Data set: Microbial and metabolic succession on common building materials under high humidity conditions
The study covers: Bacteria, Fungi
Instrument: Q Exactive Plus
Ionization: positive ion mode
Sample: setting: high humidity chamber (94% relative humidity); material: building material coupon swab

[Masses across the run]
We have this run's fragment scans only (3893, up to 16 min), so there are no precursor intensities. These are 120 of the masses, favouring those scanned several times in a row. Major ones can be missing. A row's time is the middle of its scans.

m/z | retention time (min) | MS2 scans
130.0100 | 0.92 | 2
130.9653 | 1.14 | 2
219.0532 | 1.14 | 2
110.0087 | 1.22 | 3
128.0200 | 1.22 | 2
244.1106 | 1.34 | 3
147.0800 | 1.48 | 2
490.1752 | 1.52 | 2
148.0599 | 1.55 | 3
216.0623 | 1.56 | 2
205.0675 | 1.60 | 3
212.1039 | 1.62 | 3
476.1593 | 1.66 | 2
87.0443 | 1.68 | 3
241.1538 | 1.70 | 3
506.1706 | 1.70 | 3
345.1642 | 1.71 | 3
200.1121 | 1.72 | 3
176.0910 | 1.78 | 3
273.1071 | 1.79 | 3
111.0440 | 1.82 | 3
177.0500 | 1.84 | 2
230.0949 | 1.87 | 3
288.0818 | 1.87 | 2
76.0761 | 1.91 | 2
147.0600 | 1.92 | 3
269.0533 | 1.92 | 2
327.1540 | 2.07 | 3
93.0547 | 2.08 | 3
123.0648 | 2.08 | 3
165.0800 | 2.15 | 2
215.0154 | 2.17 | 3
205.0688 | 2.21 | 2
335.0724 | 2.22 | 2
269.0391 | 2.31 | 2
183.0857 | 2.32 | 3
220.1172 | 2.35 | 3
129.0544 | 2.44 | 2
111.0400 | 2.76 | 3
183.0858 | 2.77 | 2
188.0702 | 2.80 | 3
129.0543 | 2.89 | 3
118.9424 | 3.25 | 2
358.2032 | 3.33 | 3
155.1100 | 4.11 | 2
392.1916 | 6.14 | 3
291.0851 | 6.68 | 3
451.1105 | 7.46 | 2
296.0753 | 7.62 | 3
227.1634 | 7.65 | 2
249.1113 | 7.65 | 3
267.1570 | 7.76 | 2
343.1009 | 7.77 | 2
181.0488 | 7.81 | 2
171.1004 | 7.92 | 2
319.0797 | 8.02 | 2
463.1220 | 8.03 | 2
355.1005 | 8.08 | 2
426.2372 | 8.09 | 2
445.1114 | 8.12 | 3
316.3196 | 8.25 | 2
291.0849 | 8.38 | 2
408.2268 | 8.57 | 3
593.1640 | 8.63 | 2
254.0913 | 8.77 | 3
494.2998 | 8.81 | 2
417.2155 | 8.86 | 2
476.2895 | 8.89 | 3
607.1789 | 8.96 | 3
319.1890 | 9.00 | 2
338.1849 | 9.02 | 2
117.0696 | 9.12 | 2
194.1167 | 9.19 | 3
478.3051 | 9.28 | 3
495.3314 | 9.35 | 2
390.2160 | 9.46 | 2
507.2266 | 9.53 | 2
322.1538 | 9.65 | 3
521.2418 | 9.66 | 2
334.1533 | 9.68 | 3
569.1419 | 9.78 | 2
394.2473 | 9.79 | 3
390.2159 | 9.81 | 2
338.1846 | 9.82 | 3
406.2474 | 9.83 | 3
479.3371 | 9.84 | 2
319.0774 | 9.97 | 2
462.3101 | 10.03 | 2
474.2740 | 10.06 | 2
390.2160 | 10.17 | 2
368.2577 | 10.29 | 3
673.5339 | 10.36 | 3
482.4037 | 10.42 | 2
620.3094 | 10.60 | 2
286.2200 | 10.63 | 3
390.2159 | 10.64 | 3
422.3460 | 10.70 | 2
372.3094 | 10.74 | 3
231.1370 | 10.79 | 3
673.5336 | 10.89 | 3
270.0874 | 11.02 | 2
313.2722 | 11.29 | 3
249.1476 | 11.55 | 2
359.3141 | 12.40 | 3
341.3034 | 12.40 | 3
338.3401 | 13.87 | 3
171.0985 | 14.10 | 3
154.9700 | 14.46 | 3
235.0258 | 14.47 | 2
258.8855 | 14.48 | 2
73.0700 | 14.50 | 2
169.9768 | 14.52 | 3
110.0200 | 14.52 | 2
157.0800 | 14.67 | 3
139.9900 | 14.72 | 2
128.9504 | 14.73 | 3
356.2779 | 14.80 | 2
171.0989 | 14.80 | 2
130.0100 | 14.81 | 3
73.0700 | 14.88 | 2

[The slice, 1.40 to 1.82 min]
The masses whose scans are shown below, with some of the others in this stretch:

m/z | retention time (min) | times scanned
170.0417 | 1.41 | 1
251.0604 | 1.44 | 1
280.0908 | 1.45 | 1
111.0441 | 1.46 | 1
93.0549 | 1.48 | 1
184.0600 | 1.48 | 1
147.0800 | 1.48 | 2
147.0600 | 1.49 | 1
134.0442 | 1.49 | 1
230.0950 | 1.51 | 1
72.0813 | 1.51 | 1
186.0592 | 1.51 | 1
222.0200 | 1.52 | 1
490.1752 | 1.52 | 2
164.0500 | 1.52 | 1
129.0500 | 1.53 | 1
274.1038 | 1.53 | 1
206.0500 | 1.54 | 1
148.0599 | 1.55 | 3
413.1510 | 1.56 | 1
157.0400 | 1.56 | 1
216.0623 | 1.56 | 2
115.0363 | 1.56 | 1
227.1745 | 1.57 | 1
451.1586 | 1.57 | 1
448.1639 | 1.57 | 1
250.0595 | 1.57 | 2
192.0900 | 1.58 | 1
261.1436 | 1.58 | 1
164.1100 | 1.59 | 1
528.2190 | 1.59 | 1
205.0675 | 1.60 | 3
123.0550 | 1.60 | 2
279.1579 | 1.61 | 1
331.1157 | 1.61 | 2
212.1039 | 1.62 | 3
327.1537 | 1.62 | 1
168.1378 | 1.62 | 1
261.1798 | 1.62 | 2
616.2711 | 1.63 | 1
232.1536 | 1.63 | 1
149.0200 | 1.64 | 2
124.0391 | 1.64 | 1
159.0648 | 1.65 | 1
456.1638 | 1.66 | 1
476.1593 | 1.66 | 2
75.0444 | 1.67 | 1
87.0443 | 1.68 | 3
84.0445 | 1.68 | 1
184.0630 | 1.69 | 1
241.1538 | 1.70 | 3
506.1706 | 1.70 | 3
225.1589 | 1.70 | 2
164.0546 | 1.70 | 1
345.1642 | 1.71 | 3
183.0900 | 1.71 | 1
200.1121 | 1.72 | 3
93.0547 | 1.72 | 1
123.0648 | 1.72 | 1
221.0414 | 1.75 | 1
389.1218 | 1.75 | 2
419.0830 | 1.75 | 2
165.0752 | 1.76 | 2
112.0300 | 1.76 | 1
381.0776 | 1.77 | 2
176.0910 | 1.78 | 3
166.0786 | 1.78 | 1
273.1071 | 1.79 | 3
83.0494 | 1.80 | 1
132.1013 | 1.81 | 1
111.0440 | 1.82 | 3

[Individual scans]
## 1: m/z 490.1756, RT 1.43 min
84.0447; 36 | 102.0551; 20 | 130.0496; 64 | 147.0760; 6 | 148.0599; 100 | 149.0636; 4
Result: Probably not a sample metabolite as such: magnesium adduct ion, MgC17H30N4O11+. Confidence 0.56.

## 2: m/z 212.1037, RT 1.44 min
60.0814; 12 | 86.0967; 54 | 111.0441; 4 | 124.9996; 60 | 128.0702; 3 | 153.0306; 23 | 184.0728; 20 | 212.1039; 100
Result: Likely 2-[ethoxy(hydroxy)phosphoryl]oxyethyl-trimethylazanium, CCOP(=O)(O)OCC[N+](C)(C)C (C7H19NO4P, [M]+). Confidence 0.79.
Fragment ions: 60.0814 C3H10N+ protonated trimethylamine; 86.0967 C5H12N+ (C2H7O4P lost); 124.9996 C2H6O4P+ (C5H13N lost); 153.0306 C4H10O4P+ from *CCOP(=O)(O)OCC; 184.0728 C5H15NO4P+ phosphocholine head group; 212.1039 C7H19NO4P+ precursor
Chance of each structure for C7H19NO4P [M]+: 2-[ethoxy(hydroxy)phosphoryl]oxyethyl-trimethylazanium, CCOP(=O)(O)OCC[N+](C)(C)C, p=0.79; something else, p=0.21

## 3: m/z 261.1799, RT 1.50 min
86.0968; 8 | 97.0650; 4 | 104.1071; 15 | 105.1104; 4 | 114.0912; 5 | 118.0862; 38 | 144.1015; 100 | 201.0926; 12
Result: Best ion formula, uncertain: C12H25N2O4+. Confidence 0.51.
Fragment ions: 86.0968 C5H12N+ (C7H13NO4 lost); 97.0650 C6H9O+ (C6H16N2O3 lost); 104.1071 C5H14NO+ (C7H11NO3 lost); 114.0912 C6H12NO+ (C6H13NO3 lost); 118.0862 C5H12NO2+ (C7H13NO2 lost); 144.1015 C7H14NO2+ (C5H11NO2 lost)

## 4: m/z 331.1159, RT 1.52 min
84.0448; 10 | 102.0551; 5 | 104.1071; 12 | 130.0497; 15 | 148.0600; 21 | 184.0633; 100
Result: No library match. No confident formula. Fragments with one fitting formula: 130.0497 C5H8NO3+, 104.1071 C5H14NO+, 84.0448 C4H6NO+.

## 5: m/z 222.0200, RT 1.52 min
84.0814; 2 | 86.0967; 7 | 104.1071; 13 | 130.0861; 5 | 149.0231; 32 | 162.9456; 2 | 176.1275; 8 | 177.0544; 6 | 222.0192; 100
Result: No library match. No confident formula.

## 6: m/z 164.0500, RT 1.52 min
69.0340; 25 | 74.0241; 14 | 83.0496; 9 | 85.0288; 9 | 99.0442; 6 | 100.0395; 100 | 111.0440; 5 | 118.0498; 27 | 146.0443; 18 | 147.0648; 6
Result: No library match. No confident formula. Fragments with one fitting formula: 100.0395 C4H6NO2+, 85.0288 C4H5O2+, 74.0241 C2H4NO2+, 69.0340 C4H5O+.

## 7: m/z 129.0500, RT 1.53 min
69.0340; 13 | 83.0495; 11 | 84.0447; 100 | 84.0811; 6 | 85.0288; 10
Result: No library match. No confident formula.

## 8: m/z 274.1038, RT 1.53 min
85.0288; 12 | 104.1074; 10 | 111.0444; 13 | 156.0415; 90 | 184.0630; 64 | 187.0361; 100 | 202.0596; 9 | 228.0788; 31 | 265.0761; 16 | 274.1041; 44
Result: Best ion formula, uncertain: C13H17NNaO4+. This scan alone may not settle the call. Confidence 0.75.
Fragment ions: 85.0288 C4H5O2+ (C9H12NNaO2 lost); 104.1074 C5H14NO+ (C8H3NaO3 lost); 111.0444 C6H7O2+ (C7H10NNaO2 lost); 156.0415 C8H7NNaO+ (C5H10O3 lost); 187.0361 C9H8NaO3+ (C4H9NO lost); 274.1041 C13H17NNaO4+ precursor
Chance of each structure for C13H17NO4 [M+Na]+: 2-hydroxy-3-methoxy-5-(morpholin-4-ylmethyl)benzaldehyde, COc1cc(CN2CCOCC2)cc(C=O)c1O, p=0.14; methyl 2-hydroxy-5-(morpholin-4-ylmethyl)benzoate, COC(=O)c1cc(CN2CCOCC2)ccc1O, p=0.03; something else, p=0.83

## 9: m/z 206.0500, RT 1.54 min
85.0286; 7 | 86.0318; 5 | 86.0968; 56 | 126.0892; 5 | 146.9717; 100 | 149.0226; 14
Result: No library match. No confident formula. Fragments with one fitting formula: 86.0968 C5H12N+, 85.0286 C4H5O2+.

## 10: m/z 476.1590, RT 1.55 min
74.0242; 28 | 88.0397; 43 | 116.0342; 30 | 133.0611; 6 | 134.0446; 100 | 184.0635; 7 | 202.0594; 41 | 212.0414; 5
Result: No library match. No confident formula. Fragments with one fitting formula: 116.0342 C4H6NO3+, 88.0397 C3H6NO2+, 74.0242 C2H4NO2+.

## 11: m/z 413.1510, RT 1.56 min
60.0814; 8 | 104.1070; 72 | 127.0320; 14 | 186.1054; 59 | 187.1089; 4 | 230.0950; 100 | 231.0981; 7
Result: Ion formula C16H26N2NaO9+; adduct and structure open. This ion alone may not settle the call.

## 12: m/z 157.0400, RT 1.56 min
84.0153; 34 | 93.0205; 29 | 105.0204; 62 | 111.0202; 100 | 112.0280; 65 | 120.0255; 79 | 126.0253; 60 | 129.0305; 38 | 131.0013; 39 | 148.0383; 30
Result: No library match. No confident formula.

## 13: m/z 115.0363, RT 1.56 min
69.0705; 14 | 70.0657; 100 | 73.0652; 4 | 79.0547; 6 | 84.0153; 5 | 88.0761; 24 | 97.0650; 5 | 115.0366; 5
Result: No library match. No confident formula.

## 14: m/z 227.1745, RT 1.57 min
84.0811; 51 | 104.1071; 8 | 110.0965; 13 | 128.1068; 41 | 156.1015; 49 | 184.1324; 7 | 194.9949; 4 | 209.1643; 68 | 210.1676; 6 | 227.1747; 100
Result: Ion formula C12H23N2O2+; adduct and structure open. Confidence 0.99.
Fragment ions: 84.0811 C5H10N+ (C7H13NO2 lost); 104.1071 C5H14NO+ (C7H9NO lost); 110.0965 C7H12N+ (C5H11NO2 lost); 128.1068 C7H14NO+ (C5H9NO lost); 156.1015 C8H14NO2+ (C4H9N lost); 184.1324 C10H18NO2+ (C2H5N lost); 209.1643 C12H21N2O+ (H2O lost); 227.1747 C12H23N2O2+ precursor

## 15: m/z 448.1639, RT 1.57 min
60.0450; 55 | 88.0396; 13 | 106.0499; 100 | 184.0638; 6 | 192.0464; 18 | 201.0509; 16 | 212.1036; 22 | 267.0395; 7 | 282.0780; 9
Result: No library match. No confident formula. Fragments with one fitting formula: 106.0499 C3H8NO3+, 88.0396 C3H6NO2+, 60.0450 C2H6NO+.

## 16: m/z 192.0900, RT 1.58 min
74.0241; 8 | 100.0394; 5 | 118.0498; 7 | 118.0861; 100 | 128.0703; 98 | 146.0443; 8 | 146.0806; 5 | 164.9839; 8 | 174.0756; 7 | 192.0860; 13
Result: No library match. No confident formula.

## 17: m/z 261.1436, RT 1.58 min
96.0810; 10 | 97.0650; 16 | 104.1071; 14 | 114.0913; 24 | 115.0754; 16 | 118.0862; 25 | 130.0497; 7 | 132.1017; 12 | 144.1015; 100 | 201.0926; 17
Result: Ion C11H21N2O5+, likely [M+H]+ of C11H20N2O5; structure open. Confidence 0.96. Class: Carboxylic acids and derivatives.
Fragment ions: 96.0810 C6H10N+ (C5H11NO5 lost); 97.0650 C6H9O+ (C5H12N2O4 lost); 104.1071 C5H14NO+ (C6H7NO4 lost); 114.0913 C6H12NO+ (C5H9NO4 lost); 115.0754 C6H11O2+ (C5H10N2O3 lost); 118.0862 C5H12NO2+ (C6H9NO3 lost); 130.0497 C5H8NO3+ (C6H13NO2 lost); 132.1017 C6H14NO2+ (C5H7NO3 lost); 144.1015 C7H14NO2+ (C4H7NO3 lost)
Chance of each structure for C11H20N2O5 [M+H]+: 2-(6-aminohexanoylamino)pentanedioic acid, NCCCCCC(=O)NC(CCC(=O)O)C(=O)O, p=0.13; 2-(5-aminohexanoylamino)pentanedioic acid, CC(N)CCCC(=O)NC(CCC(=O)O)C(=O)O, p=0.04; something else, p=0.83

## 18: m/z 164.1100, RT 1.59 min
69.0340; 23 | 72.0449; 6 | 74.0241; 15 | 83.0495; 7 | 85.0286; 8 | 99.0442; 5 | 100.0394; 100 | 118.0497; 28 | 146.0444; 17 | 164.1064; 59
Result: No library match. No confident formula.

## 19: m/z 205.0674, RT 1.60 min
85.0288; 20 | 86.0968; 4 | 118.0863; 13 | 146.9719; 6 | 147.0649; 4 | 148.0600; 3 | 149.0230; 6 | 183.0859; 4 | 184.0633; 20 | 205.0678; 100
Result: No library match. No confident formula.

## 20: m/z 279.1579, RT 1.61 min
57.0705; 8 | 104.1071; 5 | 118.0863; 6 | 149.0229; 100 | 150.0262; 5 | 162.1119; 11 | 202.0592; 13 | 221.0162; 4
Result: Ion C16H23O4+, likely [M+H]+ of C16H22O4; structure open. Confidence 0.74. Class: Benzene and substituted derivatives. This scan alone may not settle the call.
Fragment ions: 57.0705 C4H9+; 149.0229 C8H5O3+ (C8H18O lost)

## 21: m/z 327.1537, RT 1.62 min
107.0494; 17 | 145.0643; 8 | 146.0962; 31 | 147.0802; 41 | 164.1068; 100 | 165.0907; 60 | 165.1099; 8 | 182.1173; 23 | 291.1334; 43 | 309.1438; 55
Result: [M+H]+ of 4-amino-2-hydroxy-5-[[1-hydroxy-1-(5-oxo-6-bicyclo[4.1.0]hept-3-enyl)propan-2-yl]amino]-5-oxopentanoic acid (C15H22N2O6); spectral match. CC(N=C(O)C(N)CC(O)C(=O)O)C(O)C12CC1CC=CC2=O. Compound class: Organic acids and derivatives / Carboxylic acids and derivatives.
Fragment ions: 107.0494 C7H7O+ from *C12CC1CC=CC2=O; 145.0643 C10H9O+ (C5H14N2O5 lost); 146.0962 C10H12N+ (C5H11NO6 lost); 147.0802 C10H11O+ (C5H12N2O5 lost); 164.1068 C10H14NO+ (C5H9NO5 lost); 165.0907 C10H13O2+ from *C(C)C(O)C12CC1CC=CC2=O; 182.1173 C10H16NO2+ (C5H7NO4 lost); 291.1334 C15H19N2O4+ (2 H2O lost); 309.1438 C15H21N2O5+ (H2O lost)

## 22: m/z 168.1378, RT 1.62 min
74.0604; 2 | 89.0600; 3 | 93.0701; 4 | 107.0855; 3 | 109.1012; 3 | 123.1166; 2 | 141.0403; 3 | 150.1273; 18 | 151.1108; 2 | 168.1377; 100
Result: Ion formula C10H18NO+; adduct and structure open. Confidence 0.99.
Fragment ions: 74.0604 C3H8NO+ (C7H10 lost); 93.0701 C7H9+ (C3H9NO lost); 107.0855 C8H11+ (C2H7NO lost); 109.1012 C8H13+ (C2H5NO lost); 123.1166 C9H15+ (CH3NO lost); 150.1273 C10H16N+ (H2O lost); 151.1108 C10H15O+ (NH3 lost); 168.1377 C10H18NO+ precursor

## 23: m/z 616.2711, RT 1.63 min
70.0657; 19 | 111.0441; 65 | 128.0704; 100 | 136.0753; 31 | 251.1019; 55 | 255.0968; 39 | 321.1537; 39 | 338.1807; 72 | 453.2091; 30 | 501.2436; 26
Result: Ion C28H38N7O9+, likely [M+H]+ of C28H37N7O9; structure open. Confidence 0.99. Class: Polypeptides.
Fragment ions: 70.0657 C4H8N+; 111.0441 C6H7O2+; 128.0704 C6H10NO2+; 136.0753 C8H10NO+; 251.1019 C12H15N2O4+; 255.0968 C11H15N2O5+; 501.2436 C24H33N6O6+ (C4H5NO3 lost)

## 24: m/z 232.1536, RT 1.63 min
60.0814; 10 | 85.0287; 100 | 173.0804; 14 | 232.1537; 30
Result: C11H21NO4, seen as [M+H]+: CAR 4:0.
Fragment ions: 60.0814 C3H10N+ (C8H12O4 lost); 85.0287 C4H5O2+ (C7H17NO2 lost); 173.0804 C8H13O4+ (C3H9N lost); 232.1537 C11H22NO4+ precursor

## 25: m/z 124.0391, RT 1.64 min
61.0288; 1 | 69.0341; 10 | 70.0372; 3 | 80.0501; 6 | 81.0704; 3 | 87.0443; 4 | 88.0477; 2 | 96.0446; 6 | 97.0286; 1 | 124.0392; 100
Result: Ion C6H6NO2+, likely [M+H]+ of C6H5NO2; structure open. Confidence 0.93. Class: Pyridines and derivatives.
Fragment ions: 69.0341 C4H5O+ (C2HNO lost); 80.0501 C5H6N+ (CO2 lost); 96.0446 C5H6NO+ (CO lost); 97.0286 C5H5O2+ (HCN lost); 124.0392 C6H6NO2+ precursor
Chance of each structure for C6H5NO2 [M+H]+: nicotinic acid, O=C(O)c1cccnc1, p=0.39; Isonicotinic acid, O=C(O)c1ccncc1, p=0.09; something else, p=0.52

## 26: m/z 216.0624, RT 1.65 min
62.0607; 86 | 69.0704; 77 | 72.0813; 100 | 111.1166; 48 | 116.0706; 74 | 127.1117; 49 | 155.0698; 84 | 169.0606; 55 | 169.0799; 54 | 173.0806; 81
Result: Likely glycerol-3-phosphoethanolamine, NCCOP(=O)(O)OCC(O)CO (C5H14NO6P, [M+H]+). Confidence 0.82.
Fragment ions: 62.0607 C2H8NO+ (C3H7O5P lost); 69.0704 C5H9+; 72.0813 C4H10N+ (CH5O6P lost); 116.0706 C5H10NO2+
Chance of each structure for C5H14NO6P [M+H]+: glycerol-3-phosphoethanolamine, NCCOP(=O)(O)OCC(O)CO, p=0.82; something else, p=0.18

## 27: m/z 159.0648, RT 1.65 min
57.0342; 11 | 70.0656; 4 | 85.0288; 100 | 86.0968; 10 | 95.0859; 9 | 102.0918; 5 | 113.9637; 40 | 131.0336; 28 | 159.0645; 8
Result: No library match. No confident formula. Neutral losses: C2H4 to 131.0336. Fragments with one fitting formula: 85.0288 C4H5O2+, 57.0342 C3H5O+.

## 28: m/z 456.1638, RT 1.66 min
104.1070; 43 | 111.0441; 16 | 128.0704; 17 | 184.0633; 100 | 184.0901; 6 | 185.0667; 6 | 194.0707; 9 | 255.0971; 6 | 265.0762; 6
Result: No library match. No confident formula. Fragments with one fitting formula: 128.0704 C6H10NO2+, 111.0441 C6H7O2+, 104.1070 C5H14NO+.

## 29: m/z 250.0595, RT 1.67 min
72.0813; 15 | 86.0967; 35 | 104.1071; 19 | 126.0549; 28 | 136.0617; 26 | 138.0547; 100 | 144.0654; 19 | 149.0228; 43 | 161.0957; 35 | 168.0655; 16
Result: Ion formula C7H18KNO4P+; adduct and structure open. This ion alone may not settle the call.

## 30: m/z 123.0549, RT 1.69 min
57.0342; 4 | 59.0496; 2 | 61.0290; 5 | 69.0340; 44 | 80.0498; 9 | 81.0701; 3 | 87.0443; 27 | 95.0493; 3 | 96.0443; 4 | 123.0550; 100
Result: Likely Nicotinamide, NC(=O)c1cccnc1 (C6H6N2O, [M+H]+). Confidence 0.71.
Fragment ions: 57.0342 C3H5O+ (C3H2N2 lost); 69.0340 C4H5O+ (C2H2N2 lost); 80.0498 C5H6N+ (HNCO lost); 96.0443 C5H6NO+ (HCN lost); 123.0550 C6H7N2O+ precursor
Chance of each structure for C6H6N2O [M+H]+: Nicotinamide, NC(=O)c1cccnc1, p=0.71; Isonicotinamide, NC(=O)c1ccncc1, p=0.17; something else, p=0.12

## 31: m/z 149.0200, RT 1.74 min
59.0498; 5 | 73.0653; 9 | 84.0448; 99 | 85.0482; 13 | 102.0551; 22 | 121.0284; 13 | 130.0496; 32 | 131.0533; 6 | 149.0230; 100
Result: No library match. No confident formula.

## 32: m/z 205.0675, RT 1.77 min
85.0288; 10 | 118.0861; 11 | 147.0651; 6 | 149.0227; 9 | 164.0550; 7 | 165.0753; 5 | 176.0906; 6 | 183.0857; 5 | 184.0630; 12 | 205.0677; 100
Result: Ion formula C6H14NaO6+; adduct and structure open. This scan alone may not settle the call.

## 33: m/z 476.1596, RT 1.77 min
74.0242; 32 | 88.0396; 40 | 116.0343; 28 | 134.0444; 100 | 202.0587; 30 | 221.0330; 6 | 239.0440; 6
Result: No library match. No confident formula. Fragments with one fitting formula: 116.0343 C4H6NO3+, 88.0396 C3H6NO2+, 74.0242 C2H4NO2+.

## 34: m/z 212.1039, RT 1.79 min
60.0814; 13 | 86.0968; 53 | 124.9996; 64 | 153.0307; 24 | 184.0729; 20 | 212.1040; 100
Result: Likely 2-[ethoxy(hydroxy)phosphoryl]oxyethyl-trimethylazanium, CCOP(=O)(O)OCC[N+](C)(C)C (C7H19NO4P, [M]+). Confidence 0.79.
Fragment ions: 60.0814 C3H10N+ protonated trimethylamine; 86.0968 C5H12N+ (C2H7O4P lost); 124.9996 C2H6O4P+ (C5H13N lost); 153.0307 C4H10O4P+ from *CCOP(=O)(O)OCC; 184.0729 C5H15NO4P+ phosphocholine head group; 212.1040 C7H19NO4P+ precursor
Chance of each structure for C7H19NO4P [M]+: 2-[ethoxy(hydroxy)phosphoryl]oxyethyl-trimethylazanium, CCOP(=O)(O)OCC[N+](C)(C)C, p=0.79; something else, p=0.21

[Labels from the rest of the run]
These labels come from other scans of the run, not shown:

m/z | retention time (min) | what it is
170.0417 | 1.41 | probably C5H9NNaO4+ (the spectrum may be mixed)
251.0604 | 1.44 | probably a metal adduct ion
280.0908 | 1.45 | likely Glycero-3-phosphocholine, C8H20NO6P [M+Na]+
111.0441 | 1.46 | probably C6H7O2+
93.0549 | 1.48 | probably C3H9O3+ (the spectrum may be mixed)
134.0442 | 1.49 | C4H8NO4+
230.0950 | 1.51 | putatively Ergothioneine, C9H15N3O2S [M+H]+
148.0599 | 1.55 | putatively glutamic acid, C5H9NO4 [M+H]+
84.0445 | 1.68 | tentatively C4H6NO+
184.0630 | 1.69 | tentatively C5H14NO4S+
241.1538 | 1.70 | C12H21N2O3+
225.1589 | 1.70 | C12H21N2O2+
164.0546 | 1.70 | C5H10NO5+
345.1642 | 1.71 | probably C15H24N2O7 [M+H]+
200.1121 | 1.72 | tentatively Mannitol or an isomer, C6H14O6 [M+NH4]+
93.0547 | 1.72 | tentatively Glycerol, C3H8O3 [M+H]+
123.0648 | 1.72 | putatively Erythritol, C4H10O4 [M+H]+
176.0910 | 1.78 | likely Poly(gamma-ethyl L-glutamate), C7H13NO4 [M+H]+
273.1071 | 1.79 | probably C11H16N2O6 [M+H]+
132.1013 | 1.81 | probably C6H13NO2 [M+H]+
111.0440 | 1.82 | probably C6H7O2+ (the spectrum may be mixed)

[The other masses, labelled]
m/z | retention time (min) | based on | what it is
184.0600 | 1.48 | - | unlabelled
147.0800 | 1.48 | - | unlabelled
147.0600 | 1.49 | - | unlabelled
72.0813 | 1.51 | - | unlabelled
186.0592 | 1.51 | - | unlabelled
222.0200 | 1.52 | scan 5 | unlabelled
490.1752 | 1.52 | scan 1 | probably a magnesium adduct ion
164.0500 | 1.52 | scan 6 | unlabelled
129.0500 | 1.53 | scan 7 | unlabelled
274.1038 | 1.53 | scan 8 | tentatively C13H17NNaO4+
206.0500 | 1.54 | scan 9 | unlabelled
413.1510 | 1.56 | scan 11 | probably C16H26N2NaO9+
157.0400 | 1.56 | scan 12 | unlabelled
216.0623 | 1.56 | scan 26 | likely glycerol-3-phosphoethanolamine, C5H14NO6P [M+H]+
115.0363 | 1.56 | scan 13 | unlabelled
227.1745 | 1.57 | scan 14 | C12H23N2O2+
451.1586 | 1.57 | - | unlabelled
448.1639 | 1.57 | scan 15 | unlabelled
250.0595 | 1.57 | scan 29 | probably C7H18KNO4P+
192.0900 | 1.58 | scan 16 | unlabelled
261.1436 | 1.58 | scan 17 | probably C11H20N2O5 [M+H]+
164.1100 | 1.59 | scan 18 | unlabelled
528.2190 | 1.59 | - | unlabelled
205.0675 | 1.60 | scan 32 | probably C6H14NaO6+
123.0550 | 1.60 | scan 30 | likely Nicotinamide, C6H6N2O [M+H]+
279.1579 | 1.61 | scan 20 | probably C16H22O4 [M+H]+
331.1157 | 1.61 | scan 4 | unlabelled
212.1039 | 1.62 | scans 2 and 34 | likely 2-[ethoxy(hydroxy)phosphoryl]oxyethyl-trimethylazanium, C7H19NO4P [M]+
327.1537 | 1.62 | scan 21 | putatively 4-amino-2-hydroxy-5-[[1-hydroxy-1-(5-oxo-6-bicyclo[4.1.0]hept-3-enyl)propan-2-yl]amino]-5-oxopentanoic acid, C15H22N2O6 [M+H]+
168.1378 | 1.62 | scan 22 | C10H18NO+
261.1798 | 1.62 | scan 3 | tentatively C12H25N2O4+
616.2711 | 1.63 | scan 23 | probably C28H37N7O9 [M+H]+
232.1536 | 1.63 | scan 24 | putatively CAR 4:0, C11H21NO4 [M+H]+
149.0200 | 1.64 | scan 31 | unlabelled
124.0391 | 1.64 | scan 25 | probably C6H5NO2 [M+H]+
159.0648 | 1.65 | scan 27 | unlabelled
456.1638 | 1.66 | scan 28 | unlabelled
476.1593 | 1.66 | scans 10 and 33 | unlabelled
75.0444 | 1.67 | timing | probably [M+H-H2O]+ of the molecule that gives 93.0547 (tentatively Glycerol)
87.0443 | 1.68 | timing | probably [M+H-2H2O]+ of the molecule that gives 123.0648 (putatively Erythritol)
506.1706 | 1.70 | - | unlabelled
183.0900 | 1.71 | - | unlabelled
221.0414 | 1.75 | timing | probably [M+K]+ of the molecule that gives 200.1121 (tentatively Mannitol or an isomer)
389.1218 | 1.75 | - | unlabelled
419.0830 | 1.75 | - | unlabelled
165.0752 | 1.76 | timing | probably [M+H-H2O]+ of the molecule that gives 200.1121 (tentatively Mannitol or an isomer)
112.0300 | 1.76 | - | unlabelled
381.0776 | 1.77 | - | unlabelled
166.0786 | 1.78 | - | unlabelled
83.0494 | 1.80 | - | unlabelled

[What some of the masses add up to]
- At 1.72 min, 3 masses probably come from one molecule, tentatively Mannitol or an isomer (C6H14O6): 200.1121 [M+NH4]+, 221.0414 [M+K]+ and 165.0752 [M+H-H2O]+.
- At 1.72 min, 2 masses probably come from one molecule, tentatively Glycerol (C3H8O3): 93.0547 [M+H]+ and 75.0444 [M+H-H2O]+.
- At 1.72 min, 2 masses probably come from one molecule, putatively Erythritol (C4H10O4): 123.0648 [M+H]+ and 87.0443 [M+H-2H2O]+.